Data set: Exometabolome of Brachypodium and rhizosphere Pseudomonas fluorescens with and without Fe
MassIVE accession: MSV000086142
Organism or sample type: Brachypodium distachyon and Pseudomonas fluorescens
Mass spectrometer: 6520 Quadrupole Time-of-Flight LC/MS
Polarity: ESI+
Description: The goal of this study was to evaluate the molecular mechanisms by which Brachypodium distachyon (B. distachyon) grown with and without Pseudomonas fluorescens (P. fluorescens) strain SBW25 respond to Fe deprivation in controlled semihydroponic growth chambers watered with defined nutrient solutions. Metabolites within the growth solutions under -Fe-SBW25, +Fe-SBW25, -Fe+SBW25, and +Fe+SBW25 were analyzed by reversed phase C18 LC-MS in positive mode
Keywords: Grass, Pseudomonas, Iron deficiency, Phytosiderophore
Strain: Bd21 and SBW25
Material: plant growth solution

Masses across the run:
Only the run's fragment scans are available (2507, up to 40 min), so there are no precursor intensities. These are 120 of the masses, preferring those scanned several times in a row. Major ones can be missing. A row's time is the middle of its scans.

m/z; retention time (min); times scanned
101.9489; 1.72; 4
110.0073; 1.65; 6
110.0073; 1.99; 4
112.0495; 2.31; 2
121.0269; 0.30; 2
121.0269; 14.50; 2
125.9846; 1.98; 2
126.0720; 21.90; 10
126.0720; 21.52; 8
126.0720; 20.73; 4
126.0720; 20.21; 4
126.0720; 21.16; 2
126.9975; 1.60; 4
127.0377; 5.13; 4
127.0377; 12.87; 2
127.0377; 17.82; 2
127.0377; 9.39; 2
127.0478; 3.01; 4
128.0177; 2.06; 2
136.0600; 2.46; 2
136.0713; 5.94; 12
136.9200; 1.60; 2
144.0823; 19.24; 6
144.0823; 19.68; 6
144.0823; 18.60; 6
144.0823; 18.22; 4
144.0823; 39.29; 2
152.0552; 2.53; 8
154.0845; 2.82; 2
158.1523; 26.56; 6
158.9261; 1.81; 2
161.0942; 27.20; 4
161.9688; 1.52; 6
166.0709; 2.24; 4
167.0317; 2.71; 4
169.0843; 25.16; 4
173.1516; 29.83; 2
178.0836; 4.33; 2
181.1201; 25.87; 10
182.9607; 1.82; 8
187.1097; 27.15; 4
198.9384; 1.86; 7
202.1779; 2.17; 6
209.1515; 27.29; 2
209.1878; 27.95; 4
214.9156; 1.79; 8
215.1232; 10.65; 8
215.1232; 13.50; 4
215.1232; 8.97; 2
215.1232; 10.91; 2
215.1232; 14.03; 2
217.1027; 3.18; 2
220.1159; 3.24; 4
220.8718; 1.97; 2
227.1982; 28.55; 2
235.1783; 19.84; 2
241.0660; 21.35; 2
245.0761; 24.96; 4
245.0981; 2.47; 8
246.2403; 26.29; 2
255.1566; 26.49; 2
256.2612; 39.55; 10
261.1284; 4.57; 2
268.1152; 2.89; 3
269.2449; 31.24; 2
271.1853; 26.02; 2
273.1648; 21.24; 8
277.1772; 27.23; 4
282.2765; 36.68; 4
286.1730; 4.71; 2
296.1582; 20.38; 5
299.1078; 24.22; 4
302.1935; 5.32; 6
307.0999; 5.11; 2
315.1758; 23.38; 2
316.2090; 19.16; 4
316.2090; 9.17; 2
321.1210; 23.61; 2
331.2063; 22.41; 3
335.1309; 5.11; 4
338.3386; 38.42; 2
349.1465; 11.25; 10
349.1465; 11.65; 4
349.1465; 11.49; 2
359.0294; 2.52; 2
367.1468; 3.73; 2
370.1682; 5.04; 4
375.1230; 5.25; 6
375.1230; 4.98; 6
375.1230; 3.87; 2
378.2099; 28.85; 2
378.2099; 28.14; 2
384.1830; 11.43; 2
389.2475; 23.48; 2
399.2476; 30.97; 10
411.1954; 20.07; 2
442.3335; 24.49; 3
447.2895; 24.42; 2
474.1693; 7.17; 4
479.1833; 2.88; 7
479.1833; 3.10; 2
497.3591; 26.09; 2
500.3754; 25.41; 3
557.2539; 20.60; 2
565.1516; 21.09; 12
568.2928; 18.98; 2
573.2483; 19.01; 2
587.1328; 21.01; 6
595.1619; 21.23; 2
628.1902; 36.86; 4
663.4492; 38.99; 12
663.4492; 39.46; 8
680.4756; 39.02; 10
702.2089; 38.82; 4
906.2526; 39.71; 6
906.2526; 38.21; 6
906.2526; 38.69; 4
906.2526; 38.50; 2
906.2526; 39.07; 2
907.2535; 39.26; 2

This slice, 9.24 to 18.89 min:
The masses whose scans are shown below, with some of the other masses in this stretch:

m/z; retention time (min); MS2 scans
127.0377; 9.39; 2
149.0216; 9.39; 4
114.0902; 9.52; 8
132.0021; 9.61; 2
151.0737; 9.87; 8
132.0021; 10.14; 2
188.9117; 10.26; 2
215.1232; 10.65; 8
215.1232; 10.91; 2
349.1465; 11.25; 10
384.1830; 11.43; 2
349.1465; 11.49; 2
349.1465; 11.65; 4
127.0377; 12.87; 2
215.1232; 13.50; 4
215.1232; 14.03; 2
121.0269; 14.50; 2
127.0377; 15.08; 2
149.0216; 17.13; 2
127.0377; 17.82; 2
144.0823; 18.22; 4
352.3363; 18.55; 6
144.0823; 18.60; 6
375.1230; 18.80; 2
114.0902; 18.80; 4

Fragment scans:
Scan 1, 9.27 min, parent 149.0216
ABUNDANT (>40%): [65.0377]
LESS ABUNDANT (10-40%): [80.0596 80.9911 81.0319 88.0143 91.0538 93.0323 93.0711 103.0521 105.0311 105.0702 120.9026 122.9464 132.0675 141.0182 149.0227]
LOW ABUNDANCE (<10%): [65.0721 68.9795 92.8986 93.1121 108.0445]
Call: Composition C8H5O3+; not identified further.

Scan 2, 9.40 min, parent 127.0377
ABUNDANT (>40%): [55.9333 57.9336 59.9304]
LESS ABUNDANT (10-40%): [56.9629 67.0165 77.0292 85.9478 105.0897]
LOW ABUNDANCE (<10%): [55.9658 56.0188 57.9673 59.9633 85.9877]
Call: Likely inorganic or metal-containing ion. (p = 0.80)

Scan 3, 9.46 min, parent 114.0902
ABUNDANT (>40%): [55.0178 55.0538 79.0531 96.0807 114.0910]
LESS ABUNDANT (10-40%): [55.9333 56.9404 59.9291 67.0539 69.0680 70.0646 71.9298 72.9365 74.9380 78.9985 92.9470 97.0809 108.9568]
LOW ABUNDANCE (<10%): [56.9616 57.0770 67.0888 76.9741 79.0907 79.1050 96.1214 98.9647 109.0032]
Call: C6H12NO+; most likely C6H11NO as [M+H]+. No structure assigned. (p = 0.87).
Fragment ions: 55.0178 C3H3O+ loss of C3H9N; 55.0538 C4H7+ loss of C2H5NO; 67.0539 C5H7+ loss of CH5NO; 70.0646 C4H8N+ loss of C2H4O; 79.0531 C6H7+ loss of H2O + NH3; 96.0807 C6H10N+ loss of H2O; 114.0910 C6H12NO+ precursor

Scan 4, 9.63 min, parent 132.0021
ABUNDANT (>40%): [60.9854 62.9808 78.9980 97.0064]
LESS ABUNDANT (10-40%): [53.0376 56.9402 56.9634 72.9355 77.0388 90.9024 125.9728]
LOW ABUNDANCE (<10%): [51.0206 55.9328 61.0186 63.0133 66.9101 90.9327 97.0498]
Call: Likely inorganic or metal-containing ion. (p = 0.80)

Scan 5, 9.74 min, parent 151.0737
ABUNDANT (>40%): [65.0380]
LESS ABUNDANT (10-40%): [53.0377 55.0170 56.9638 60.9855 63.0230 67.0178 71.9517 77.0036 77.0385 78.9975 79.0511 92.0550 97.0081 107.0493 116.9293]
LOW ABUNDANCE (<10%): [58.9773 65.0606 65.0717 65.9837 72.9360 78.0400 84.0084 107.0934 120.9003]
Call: C9H11O2+; most likely C9H10O2 as [M+H]+. No structure assigned. (p = 0.90).
Possible structures for C9H10O2 [M+H]+ (probability): 11% 4-ethoxybenzaldehyde, CCOc1ccc(C=O)cc1; 7% 4-Methoxy-3-methylbenzaldehyde, COc1ccc(C=O)cc1C; 82% none of these
Fragment ions: 53.0377 C4H5+ loss of C5H6O2; 55.0170 C3H3O+ loss of C6H8O; 63.0230 C5H3+ loss of C4H8O2; 65.0380 C5H5+ loss of C4H6O2; 67.0178 C4H3O+ loss of C5H8O; 77.0385 C6H5+ loss of C3H6O2

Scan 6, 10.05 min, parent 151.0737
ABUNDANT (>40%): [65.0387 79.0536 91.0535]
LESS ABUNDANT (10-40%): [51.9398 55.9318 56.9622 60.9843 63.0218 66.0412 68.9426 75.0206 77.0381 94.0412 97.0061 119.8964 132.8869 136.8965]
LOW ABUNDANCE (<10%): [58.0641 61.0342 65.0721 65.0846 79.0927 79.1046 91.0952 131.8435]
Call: C9H11O2+; most likely C9H10O2 as [M+H]+. No structure assigned. (p = 0.93).
Fragment ions: 63.0218 C5H3+ loss of C4H8O2; 65.0387 C5H5+ loss of C4H6O2; 77.0381 C6H5+ loss of C3H6O2; 79.0536 C6H7+ loss of C3H4O2; 91.0535 C7H7+ loss of C2H4O2; 94.0412 C6H6O+•

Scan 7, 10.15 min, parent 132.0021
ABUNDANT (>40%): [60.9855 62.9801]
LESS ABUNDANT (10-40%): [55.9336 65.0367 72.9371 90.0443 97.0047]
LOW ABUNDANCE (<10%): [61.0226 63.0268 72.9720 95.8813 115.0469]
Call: Likely inorganic or metal-containing ion. (p = 0.80)

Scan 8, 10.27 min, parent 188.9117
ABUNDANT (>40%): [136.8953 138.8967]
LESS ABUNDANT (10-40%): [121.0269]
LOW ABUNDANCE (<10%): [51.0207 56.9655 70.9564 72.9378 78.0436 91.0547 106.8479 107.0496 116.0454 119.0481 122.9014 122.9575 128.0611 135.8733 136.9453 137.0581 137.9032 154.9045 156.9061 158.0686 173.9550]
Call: Likely inorganic or metal-containing ion. (p = 0.80)

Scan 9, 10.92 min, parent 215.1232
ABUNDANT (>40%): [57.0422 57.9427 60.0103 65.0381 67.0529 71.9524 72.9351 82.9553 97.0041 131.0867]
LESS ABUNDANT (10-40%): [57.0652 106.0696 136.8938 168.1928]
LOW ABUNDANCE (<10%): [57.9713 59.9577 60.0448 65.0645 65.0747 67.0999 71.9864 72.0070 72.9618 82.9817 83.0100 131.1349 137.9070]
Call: Formula: undetermined. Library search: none.

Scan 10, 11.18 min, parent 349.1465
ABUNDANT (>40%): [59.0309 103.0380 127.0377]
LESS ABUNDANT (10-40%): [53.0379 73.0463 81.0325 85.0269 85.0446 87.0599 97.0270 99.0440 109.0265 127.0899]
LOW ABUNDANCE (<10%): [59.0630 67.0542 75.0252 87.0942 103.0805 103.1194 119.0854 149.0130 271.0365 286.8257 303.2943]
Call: Composition C15H25O9+; not identified further. (p = 1.00).
Fragment ions: 53.0379 C4H5+; 67.0542 C5H7+; 81.0325 C5H5O+; 85.0269 C4H5O2+; 97.0270 C5H5O2+; 99.0440 C5H7O2+; 103.0380 C4H7O3+; 109.0265 C6H5O2+; 127.0377 C6H7O3+

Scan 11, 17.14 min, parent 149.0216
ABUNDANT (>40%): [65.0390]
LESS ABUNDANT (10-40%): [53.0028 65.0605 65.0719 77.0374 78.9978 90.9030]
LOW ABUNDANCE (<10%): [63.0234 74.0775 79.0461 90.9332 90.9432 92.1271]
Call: Composition C8H5O3+; not identified further. (p = 0.90).
Fragment ions: 53.0028 C3HO+ loss of C5H4O2; 63.0234 C5H3+ loss of C3H2O3; 65.0390 C5H5+ loss of C3O3; 77.0374 C6H5+ loss of C2O3

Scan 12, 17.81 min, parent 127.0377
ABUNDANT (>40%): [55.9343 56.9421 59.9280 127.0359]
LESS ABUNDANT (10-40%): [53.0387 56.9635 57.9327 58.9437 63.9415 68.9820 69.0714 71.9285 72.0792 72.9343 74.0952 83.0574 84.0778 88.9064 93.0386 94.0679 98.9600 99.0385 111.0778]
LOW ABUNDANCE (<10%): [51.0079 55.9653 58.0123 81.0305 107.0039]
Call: Ion formula probably C6H7O3+. Some main peaks are unassigned, so the spectrum may be mixed.

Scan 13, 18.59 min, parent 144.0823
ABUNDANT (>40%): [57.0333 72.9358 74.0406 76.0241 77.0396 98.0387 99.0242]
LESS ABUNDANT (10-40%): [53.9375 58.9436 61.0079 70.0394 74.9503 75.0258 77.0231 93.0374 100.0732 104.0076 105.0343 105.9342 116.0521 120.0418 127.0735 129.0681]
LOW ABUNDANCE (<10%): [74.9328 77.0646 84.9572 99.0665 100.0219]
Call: Mass differences fit C2H4 to 116.0521, C2H7N to 99.0242. Formula: undetermined. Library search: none.

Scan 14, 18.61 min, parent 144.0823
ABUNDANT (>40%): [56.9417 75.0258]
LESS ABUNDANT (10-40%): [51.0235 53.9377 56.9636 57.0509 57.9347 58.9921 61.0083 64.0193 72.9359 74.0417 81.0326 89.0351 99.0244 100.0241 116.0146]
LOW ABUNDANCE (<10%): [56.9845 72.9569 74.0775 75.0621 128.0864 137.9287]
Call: Mass differences fit C2H7N to 99.0244. Fragments with one fitting formula: 51.0235 C4H3+. Formula: undetermined. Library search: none.

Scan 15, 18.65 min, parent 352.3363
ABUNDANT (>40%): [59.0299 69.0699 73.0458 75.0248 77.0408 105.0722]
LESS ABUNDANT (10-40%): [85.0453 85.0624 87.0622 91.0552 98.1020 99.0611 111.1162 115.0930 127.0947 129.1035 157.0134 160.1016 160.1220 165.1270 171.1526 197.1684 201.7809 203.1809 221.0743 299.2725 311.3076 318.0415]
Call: Fragments with one fitting formula: 111.1162 C8H15+, 69.0699 C5H9+. Formula: undetermined. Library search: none.

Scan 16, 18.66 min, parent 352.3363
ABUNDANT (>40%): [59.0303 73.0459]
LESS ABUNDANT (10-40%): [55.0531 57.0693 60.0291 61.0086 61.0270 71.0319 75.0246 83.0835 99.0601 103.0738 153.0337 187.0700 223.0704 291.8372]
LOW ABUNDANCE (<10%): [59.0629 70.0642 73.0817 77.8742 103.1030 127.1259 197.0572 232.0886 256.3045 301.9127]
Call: Fragments with one fitting formula: 70.0642 C4H8N+, 61.0270 C2H5O2+, 57.0693 C4H9+, 55.0531 C4H7+. Formula: undetermined. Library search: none.

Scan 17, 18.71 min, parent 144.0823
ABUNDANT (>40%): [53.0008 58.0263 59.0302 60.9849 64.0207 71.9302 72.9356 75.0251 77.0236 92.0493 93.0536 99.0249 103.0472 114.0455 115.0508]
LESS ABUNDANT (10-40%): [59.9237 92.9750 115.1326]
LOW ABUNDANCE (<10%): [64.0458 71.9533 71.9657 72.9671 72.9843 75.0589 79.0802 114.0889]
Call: Mass differences fit C2H7N to 99.0249. Fragments with one fitting formula: 92.0493 C6H6N+. Formula: undetermined. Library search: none.

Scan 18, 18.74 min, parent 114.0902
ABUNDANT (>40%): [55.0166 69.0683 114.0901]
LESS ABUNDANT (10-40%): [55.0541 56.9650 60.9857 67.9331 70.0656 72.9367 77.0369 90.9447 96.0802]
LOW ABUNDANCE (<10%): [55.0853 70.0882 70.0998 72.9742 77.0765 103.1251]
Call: Composition C6H12NO+; not identified further. (p = 0.97).
Possible structures for C6H11NO [M+H]+ (probability): 27% Caprolactam, OC1=NCCCCC1; 73% none of these
Fragment ions: 55.0166 C3H3O+ loss of C3H9N; 55.0541 C4H7+ loss of C2H5NO; 69.0683 C5H9+ loss of CH3NO; 96.0802 C6H10N+ loss of H2O; 114.0901 C6H12NO+ precursor

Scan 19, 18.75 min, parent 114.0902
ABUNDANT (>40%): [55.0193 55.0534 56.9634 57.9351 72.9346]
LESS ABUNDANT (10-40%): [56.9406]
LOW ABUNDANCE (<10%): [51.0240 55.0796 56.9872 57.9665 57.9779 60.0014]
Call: Likely inorganic or metal-containing ion. (p = 0.80)

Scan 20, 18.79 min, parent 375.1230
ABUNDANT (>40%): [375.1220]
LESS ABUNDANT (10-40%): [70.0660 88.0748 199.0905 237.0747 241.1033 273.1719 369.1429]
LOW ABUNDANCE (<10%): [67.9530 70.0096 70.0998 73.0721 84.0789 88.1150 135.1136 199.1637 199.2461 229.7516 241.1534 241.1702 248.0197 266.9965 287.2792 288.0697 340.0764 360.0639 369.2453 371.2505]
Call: Mass differences fit C6H8O6 to 199.0905. Fragments with one fitting formula: 88.0748 C4H10NO+. Formula: undetermined. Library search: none.

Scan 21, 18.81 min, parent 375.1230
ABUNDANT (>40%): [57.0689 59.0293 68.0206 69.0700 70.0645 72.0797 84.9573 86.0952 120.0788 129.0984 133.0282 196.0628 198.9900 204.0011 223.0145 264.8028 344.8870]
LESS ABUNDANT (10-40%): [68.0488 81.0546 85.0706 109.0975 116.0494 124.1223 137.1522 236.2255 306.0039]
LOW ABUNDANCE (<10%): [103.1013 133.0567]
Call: Fragments with one fitting formula: 116.0494 C8H6N+, 86.0952 C5H12N+, 72.0797 C4H10N+, 70.0645 C4H8N+, 69.0700 C5H9+, 68.0488 C4H6N+, 57.0689 C4H9+. Possible markers: 86.0952 (leucine or isoleucine immonium), 70.0645 (proline immonium). Formula: undetermined. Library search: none.

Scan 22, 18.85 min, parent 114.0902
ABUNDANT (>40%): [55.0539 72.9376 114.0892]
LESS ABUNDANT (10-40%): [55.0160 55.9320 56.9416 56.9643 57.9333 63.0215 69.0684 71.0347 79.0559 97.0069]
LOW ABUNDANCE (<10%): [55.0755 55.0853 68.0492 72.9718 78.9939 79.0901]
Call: Composition C6H12NO+; not identified further. A better scan would help confirm this.

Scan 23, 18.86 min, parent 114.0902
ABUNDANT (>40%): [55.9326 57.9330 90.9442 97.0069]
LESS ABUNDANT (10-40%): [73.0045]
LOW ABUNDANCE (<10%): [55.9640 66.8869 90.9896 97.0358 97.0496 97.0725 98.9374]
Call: Ion formula probably C6H12NO+. Some main peaks are unassigned, so the spectrum may be mixed.

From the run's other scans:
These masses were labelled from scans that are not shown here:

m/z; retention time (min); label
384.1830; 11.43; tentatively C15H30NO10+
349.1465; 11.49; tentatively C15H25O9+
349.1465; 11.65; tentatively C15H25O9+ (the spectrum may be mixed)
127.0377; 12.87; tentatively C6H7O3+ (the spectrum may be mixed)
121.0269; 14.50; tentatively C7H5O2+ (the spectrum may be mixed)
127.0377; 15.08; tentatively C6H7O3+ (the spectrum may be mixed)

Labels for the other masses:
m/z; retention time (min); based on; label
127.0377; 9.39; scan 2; probably an inorganic or metal-containing ion
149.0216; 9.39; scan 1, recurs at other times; probably C8H5O3+ (perhaps background, or a peak's tail)
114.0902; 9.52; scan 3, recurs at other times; probably C6H11NO [M+H]+ (perhaps background, or a peak's tail)
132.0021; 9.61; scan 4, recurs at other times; probably an inorganic or metal-containing ion (perhaps background, or a peak's tail)
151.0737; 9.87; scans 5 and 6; probably C9H10O2 [M+H]+
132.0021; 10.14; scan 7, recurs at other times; probably an inorganic or metal-containing ion (perhaps background, or a peak's tail)
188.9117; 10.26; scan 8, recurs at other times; probably an inorganic or metal-containing ion (perhaps background, or a peak's tail)
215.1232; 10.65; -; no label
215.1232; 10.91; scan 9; no label
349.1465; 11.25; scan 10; C15H25O9+
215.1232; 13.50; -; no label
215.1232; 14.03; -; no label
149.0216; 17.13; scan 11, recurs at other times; C8H5O3+ (perhaps background, or a peak's tail)
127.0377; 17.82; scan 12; tentatively C6H7O3+ (the spectrum may be mixed)
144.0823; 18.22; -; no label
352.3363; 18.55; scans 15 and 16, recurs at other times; no label (perhaps background, or a peak's tail)
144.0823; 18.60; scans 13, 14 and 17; no label
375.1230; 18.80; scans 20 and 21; no label
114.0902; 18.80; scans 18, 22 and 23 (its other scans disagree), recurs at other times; C6H12NO+ (perhaps background, or a peak's tail)